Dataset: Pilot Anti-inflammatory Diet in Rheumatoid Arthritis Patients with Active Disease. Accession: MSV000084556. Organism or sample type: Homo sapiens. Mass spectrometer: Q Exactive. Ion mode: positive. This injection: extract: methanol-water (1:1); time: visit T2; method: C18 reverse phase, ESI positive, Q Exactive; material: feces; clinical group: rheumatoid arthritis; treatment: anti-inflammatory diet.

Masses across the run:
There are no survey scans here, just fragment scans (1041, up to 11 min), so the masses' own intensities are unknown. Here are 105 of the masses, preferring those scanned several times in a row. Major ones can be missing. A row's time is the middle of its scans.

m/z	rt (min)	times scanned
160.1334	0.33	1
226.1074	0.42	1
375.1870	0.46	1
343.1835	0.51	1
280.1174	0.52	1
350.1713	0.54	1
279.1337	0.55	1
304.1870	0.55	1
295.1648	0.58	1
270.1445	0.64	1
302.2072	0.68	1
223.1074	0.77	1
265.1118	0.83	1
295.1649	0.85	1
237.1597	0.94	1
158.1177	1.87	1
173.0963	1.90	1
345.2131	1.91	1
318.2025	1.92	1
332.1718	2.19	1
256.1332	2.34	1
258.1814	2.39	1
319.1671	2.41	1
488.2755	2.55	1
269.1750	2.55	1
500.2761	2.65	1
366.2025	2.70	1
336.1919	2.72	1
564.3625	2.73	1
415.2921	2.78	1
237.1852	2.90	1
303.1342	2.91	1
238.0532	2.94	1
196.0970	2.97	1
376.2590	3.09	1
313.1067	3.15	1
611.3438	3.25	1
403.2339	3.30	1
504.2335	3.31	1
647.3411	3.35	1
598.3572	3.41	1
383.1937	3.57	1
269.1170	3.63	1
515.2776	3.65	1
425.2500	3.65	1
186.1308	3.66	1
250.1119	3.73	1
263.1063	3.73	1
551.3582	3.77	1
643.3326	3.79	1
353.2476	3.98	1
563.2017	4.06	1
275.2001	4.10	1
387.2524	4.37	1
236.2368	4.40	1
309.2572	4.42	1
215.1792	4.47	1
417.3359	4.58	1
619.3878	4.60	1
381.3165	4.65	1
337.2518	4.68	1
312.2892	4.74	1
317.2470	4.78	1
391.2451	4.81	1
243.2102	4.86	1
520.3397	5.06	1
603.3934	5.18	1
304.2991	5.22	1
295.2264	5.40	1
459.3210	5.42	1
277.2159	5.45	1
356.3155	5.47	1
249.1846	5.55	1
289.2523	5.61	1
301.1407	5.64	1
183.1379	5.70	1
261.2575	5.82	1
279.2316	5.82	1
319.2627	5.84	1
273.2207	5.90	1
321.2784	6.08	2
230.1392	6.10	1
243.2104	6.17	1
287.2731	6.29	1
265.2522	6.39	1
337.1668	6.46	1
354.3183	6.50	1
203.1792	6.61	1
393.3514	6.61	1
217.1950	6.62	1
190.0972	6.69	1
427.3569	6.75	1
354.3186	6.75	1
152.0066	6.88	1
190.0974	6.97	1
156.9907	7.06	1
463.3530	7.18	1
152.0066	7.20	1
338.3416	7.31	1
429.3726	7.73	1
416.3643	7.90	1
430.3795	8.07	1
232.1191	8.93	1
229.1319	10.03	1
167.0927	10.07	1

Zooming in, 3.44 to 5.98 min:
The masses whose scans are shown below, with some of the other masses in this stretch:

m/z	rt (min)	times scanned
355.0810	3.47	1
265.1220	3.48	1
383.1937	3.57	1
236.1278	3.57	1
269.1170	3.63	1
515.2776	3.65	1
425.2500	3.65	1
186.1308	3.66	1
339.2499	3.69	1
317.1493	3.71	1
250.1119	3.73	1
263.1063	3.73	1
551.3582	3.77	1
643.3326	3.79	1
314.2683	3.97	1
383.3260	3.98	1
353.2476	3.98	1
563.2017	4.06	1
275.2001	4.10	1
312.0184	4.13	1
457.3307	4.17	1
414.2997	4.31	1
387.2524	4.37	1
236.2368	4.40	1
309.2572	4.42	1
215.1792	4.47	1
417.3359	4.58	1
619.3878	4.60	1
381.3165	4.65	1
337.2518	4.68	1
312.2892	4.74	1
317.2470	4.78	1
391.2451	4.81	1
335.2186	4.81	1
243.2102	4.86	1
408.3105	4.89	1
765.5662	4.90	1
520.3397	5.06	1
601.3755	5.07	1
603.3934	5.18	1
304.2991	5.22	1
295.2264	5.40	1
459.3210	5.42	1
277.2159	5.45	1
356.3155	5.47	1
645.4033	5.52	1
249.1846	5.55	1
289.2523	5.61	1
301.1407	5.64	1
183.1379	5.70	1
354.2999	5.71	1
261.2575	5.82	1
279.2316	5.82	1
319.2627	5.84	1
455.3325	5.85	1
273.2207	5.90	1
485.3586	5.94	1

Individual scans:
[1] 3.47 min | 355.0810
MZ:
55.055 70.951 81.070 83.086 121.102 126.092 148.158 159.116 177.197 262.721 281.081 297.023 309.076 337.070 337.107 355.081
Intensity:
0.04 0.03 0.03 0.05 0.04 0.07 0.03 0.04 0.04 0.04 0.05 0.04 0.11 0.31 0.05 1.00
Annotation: The ion is C19H15O7+.
Peak assignments: 55.055: C4H7+ | 281.081: C17H13O4+ (C2H2O3 lost) | 309.076: C18H13O5+ (CH2O2 lost) | 337.070: C19H13O6+ (H2O lost) | 355.081: precursor
Structure candidates for C19H14O7 [M+H]+, most likely first: CC1(O)CC(=O)c2c(cc3c(c2O)C(=O)c2c(O)cc(O)cc2C3=O)C1 0.11 | COc1cc(OC)c2c(c1)C(=O)c1cc3c(c(O)c1C2=O)C(=O)OC3C 0.04 | other 0.85

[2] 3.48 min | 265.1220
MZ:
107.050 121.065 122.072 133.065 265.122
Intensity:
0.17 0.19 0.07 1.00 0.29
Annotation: The ion is C18H17O2+.
Peak assignments: 107.050: C7H7O+ | 121.065: C8H9O+ | 133.065: C9H9O+ | 265.122: precursor

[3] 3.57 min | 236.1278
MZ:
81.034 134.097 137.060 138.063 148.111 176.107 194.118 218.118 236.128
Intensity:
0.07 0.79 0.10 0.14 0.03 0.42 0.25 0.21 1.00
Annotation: The ion is C13H18NO3+.
Peak assignments: 81.034: C5H5O+ | 134.097: C9H12N+ | 137.060: C8H9O2+ (C5H9NO lost) | 148.111: C10H14N+ (C3H4O3 lost) | 176.107: C11H14NO+ (C2H4O2 lost) | 194.118: C11H16NO2+ (C2H2O lost) | 218.118: C13H16NO2+ (H2O lost) | 236.128: precursor

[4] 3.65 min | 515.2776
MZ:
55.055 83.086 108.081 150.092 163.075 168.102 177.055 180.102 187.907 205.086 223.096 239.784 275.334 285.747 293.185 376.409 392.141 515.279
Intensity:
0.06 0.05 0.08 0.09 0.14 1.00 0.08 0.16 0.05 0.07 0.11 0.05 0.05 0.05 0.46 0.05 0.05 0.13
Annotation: Fragments with one fitting formula: 150.092 C9H12NO+, 108.081 C7H10N+, 83.086 C6H11+, 55.055 C4H7+.

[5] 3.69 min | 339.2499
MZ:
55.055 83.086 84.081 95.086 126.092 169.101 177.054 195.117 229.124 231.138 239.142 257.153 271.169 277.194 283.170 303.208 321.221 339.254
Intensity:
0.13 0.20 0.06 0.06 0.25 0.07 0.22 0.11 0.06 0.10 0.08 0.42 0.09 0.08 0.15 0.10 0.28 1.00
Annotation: Fragments with one fitting formula: 126.092 C7H12NO+, 95.086 C7H11+, 84.081 C5H10N+, 83.086 C6H11+, 55.055 C4H7+.

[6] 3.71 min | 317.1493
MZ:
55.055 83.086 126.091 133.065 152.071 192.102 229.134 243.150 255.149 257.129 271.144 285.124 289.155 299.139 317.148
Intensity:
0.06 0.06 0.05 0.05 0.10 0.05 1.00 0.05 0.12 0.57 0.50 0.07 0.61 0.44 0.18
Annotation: Likely formula C17H20N2O4 ([M+H]+, ion C17H21N2O4+). Likely class: Tetrapyrroles and derivatives.
Peak assignments: 55.055: C4H7+ | 83.086: C6H11+ | 126.091: C7H12NO+ | 133.065: C9H9O+ | 152.071: C8H10NO2+ | 192.102: C11H14NO2+ | 229.134: C14H17N2O+ (C3H4O3 lost) | 243.150: C15H19N2O+ (C2H2O3 lost) | 255.149: C16H19N2O+ (CH2O3 lost) | 257.129: C15H17N2O2+ (C2H4O2 lost) | 271.144: C16H19N2O2+ (CH2O2 lost) | 285.124: C16H17N2O3+ (CH4O lost) | 289.155: C16H21N2O3+ (CO lost) | 299.139: C17H19N2O3+ (H2O lost) | 317.148: precursor
Structure candidates for C17H20N2O4 [M+H]+, most likely first: CCC1=C(C)C(=O)NC1=Cc1[nH]c(C=O)c(CCC(=O)O)c1C (in silico) 0.11 | CCC1=C(C)C(=Cc2[nH]c(C=O)c(CCC(=O)O)c2C)NC1=O (in silico) 0.05 | other 0.84

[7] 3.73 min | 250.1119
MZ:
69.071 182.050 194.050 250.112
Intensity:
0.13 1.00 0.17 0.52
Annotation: The ion is C11H16N5S+.
Peak assignments: 69.071: C5H9+ | 182.050: C6H8N5S+ (C5H8 lost) | 194.050: C7H8N5S+ (C4H8 lost) | 250.112: precursor

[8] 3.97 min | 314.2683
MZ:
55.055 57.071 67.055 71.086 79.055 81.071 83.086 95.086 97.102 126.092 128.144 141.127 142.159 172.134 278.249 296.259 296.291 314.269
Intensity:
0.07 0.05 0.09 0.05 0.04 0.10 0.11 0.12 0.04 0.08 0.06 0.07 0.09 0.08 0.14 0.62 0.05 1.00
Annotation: The ion is C18H36NO3+.
Peak assignments: 55.055: C4H7+ | 57.071: C4H9+ | 67.055: C5H7+ | 71.086: C5H11+ | 79.055: C6H7+ | 81.071: C6H9+ | 83.086: C6H11+ | 95.086: C7H11+ | 97.102: C7H13+ | 126.092: C7H12NO+ | 128.144: C8H18N+ | 141.127: C9H17O+ | 142.159: C9H20N+ | 172.134: C9H18NO2+ | 278.249: C18H32NO+ (2 H2O lost) | 296.259: C18H34NO2+ (H2O lost) | 314.269: precursor

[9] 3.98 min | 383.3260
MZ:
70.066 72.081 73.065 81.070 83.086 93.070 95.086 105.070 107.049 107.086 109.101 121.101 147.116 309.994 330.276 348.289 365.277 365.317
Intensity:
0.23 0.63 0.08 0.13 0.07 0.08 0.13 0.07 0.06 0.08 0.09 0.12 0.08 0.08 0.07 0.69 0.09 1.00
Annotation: Likely formula C22H42N2O3 ([M+H]+, ion C22H43N2O3+).
Peak assignments: 70.066: C4H8N+ | 72.081: C4H10N+ | 73.065: C4H9O+ | 81.070: C6H9+ | 83.086: C6H11+ | 93.070: C7H9+ | 95.086: C7H11+ | 105.070: C8H9+ | 107.049: C7H7O+ | 107.086: C8H11+ | 109.101: C8H13+ | 121.101: C9H13+ | 147.116: C11H15+ | 348.289: C22H38NO2+ (H2O + NH3 lost) | 365.317: C22H41N2O2+ (H2O lost)

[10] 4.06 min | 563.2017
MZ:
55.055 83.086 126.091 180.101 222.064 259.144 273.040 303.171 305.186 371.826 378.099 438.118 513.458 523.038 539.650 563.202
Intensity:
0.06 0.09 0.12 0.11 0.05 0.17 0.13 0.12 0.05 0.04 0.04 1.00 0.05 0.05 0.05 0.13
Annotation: Formula candidates: C30H31N2O9+, score 0.23. Fragments with one fitting formula: 83.086 C6H11+, 55.055 C4H7+.

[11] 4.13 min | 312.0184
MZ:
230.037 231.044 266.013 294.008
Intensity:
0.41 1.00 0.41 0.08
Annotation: [M+H]+ of C14H11Cl2NO3: 5-Hydroxy Diclofenac, O=C(O)Cc1cc(O)ccc1Nc1c(Cl)cccc1Cl, or an isomer much like it. Likely class: Benzene and substituted derivatives.
Peak assignments: 230.037: C13H9ClNO+ (CH3ClO2 lost) | 231.044: C13H10ClNO+• | 266.013: C13H10Cl2NO+ (CH2O2 lost) | 294.008: C14H10Cl2NO2+ (H2O lost)

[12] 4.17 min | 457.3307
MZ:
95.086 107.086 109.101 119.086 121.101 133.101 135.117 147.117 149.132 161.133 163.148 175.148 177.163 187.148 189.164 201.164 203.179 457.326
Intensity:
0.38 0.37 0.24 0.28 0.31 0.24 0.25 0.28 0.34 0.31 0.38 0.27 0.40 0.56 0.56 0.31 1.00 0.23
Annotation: The ion is C29H45O4+.
Peak assignments: 95.086: C7H11+ | 107.086: C8H11+ | 109.101: C8H13+ | 119.086: C9H11+ | 121.101: C9H13+ | 133.101: C10H13+ | 135.117: C10H15+ | 147.117: C11H15+ | 149.132: C11H17+ | 161.133: C12H17+ | 163.148: C12H19+ | 175.148: C13H19+ | 177.163: C13H21+ | 187.148: C14H19+ | 189.164: C14H21+ | 201.164: C15H21+ | 203.179: C15H23+

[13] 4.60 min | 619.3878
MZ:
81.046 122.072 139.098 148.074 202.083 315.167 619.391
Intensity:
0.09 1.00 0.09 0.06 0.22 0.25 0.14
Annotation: Fragments with one fitting formula: 139.098 C6H11N4+, 122.072 C6H8N3+, 81.046 C4H5N2+.

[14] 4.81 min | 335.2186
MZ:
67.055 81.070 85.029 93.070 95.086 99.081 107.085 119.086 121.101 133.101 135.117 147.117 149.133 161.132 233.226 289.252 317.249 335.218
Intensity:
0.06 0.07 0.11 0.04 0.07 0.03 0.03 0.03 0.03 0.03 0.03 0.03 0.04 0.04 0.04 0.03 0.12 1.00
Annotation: Best ion formula, uncertain: C18H32NaO4+.
Peak assignments: 67.055: C5H7+ | 81.070: C6H9+ | 85.029: C4H5O2+ | 93.070: C7H9+ | 95.086: C7H11+ | 99.081: C6H11O+ | 107.085: C8H11+ | 119.086: C9H11+ | 121.101: C9H13+ | 133.101: C10H13+ | 135.117: C10H15+ | 147.117: C11H15+ | 149.133: C11H17+ | 161.132: C12H17+ | 233.226: C17H29+ | 335.218: precursor

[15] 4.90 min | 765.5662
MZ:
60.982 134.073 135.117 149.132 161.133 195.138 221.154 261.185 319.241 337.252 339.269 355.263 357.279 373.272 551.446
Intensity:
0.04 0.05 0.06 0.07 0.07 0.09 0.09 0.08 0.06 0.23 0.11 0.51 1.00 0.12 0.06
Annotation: Likely formula C48H76O7 ([M+H]+, ion C48H77O7+).
Peak assignments: 135.117: C10H15+ | 149.132: C11H17+ | 161.133: C12H17+ | 195.138: C12H19O2+ | 221.154: C14H21O2+ | 261.185: C17H25O2+ | 337.252: C24H33O+ | 339.269: C24H35O+ | 355.263: C24H35O2+ | 357.279: C24H37O2+ | 551.446: C37H59O3+
Structure candidates, most likely first: CC(CCC(=O)OC1CCC2(C)C(C1)CC(O)C1C2CCC2(C)C(C(C)CCC(=O)O)CCC12)C1CCC2C3C(=O)CC4CC(O)CCC4(C)C3CCC12C as [M+H]+ 0.25 | CC(CCC(=O)O)C1CCC2C3C(O)CC4CC(OC(=O)CCC(C)C5CCC6C7C(O)CC8CC(O)CCC8(C)C7CC(O)C56C)CCC4(C)C3CCC12C as [M+H-H2O]+ 0.09 | CC(CCC(=O)OC1CCC2(C)C(CCC3C2CC(O)C2(C)C(C(C)CCC(=O)O)CCC32)C1)C1CCC2C3CCC4CC(O)CCC4(C)C3CC(=O)C12C as [M+H]+ 0.04 | CC(CCC(=O)O)C1CCC2C3C(O)CC4CC(OC(=O)CCC(C)C5CCC6C7CCC8CC(O)CCC8(C)C7CC(=O)C56C)CCC4(C)C3CCC12C as [M+H]+ (in silico) 0.03 | other 0.59

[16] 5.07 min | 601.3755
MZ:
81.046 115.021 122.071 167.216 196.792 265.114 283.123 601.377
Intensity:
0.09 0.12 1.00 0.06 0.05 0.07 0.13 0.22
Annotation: Fragments with one fitting formula: 122.071 C6H8N3+, 81.046 C4H5N2+.

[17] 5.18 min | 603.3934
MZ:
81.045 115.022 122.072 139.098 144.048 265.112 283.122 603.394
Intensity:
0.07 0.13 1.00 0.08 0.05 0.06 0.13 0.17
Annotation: Fragments with one fitting formula: 139.098 C6H11N4+, 122.072 C6H8N3+, 81.045 C4H5N2+.

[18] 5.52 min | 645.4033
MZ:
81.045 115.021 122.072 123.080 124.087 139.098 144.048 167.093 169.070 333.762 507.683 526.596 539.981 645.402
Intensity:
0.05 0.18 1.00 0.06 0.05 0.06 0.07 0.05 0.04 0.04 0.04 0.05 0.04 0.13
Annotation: Fragments with one fitting formula: 139.098 C6H11N4+, 124.087 C6H10N3+, 122.072 C6H8N3+, 81.045 C4H5N2+.

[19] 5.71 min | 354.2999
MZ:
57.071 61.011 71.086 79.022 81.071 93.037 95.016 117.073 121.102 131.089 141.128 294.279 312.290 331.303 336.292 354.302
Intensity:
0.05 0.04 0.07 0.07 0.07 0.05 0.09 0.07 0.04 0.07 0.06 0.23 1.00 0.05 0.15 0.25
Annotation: The ion is C21H40NO3+.
Peak assignments: 57.071: C4H9+ | 71.086: C5H11+ | 81.071: C6H9+ | 121.102: C9H13+ | 141.128: C9H17O+ | 294.279: C19H36NO+ (C2H4O2 lost) | 312.290: C19H38NO2+ (C2H2O lost) | 336.292: C21H38NO2+ (H2O lost) | 354.302: precursor

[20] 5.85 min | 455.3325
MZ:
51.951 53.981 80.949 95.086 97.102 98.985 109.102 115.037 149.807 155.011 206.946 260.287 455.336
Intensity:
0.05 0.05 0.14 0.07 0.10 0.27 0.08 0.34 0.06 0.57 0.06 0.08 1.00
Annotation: Best ion formula, uncertain: C24H48NaO6+.

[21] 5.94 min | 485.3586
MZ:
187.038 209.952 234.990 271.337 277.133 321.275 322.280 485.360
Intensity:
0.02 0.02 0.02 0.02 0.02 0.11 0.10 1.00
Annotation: Best ion formula, uncertain: C29H50NaO4+. Another ion of the same compound would help confirm this.

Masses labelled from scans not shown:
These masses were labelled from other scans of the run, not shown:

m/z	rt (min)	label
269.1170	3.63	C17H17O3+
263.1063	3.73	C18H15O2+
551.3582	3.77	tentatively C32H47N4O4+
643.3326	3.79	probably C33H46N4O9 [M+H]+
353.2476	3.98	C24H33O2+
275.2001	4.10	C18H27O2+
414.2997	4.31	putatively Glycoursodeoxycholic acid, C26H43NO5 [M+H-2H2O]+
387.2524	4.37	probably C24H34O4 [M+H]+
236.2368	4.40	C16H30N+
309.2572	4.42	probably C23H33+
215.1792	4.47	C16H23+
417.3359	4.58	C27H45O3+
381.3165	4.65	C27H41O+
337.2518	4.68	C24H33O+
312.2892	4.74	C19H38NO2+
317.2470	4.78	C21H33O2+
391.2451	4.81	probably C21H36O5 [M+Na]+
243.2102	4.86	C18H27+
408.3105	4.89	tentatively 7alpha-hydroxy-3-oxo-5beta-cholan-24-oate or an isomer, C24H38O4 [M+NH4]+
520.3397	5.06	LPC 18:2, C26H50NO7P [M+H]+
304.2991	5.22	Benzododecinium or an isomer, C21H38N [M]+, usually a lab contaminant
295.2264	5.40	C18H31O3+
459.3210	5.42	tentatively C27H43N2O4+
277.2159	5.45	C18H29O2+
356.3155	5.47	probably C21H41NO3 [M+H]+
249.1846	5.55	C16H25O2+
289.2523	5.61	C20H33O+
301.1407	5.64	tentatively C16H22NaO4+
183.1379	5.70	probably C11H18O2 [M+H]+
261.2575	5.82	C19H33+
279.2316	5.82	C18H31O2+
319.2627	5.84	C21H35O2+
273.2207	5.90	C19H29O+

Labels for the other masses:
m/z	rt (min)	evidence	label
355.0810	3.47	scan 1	C19H15O7+
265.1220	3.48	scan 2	C18H17O2+
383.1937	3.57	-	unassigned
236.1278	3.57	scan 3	C13H18NO3+
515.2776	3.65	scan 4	unassigned
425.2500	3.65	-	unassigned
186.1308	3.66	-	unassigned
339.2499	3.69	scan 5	unassigned
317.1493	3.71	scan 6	probably C17H20N2O4 [M+H]+
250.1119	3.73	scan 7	C11H16N5S+
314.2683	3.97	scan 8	C18H36NO3+
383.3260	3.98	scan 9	probably C22H42N2O3 [M+H]+
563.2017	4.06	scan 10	unassigned
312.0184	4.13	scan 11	5-Hydroxy Diclofenac or an isomer, C14H11Cl2NO3 [M+H]+
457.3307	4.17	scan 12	C29H45O4+
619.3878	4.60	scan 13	unassigned
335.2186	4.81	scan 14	tentatively C18H32NaO4+
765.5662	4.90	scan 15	probably C48H76O7 [M+H]+
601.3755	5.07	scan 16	unassigned
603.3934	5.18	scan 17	unassigned
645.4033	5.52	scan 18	unassigned
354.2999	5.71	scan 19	C21H40NO3+
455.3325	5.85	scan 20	tentatively C24H48NaO6+
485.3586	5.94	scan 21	tentatively C29H50NaO4+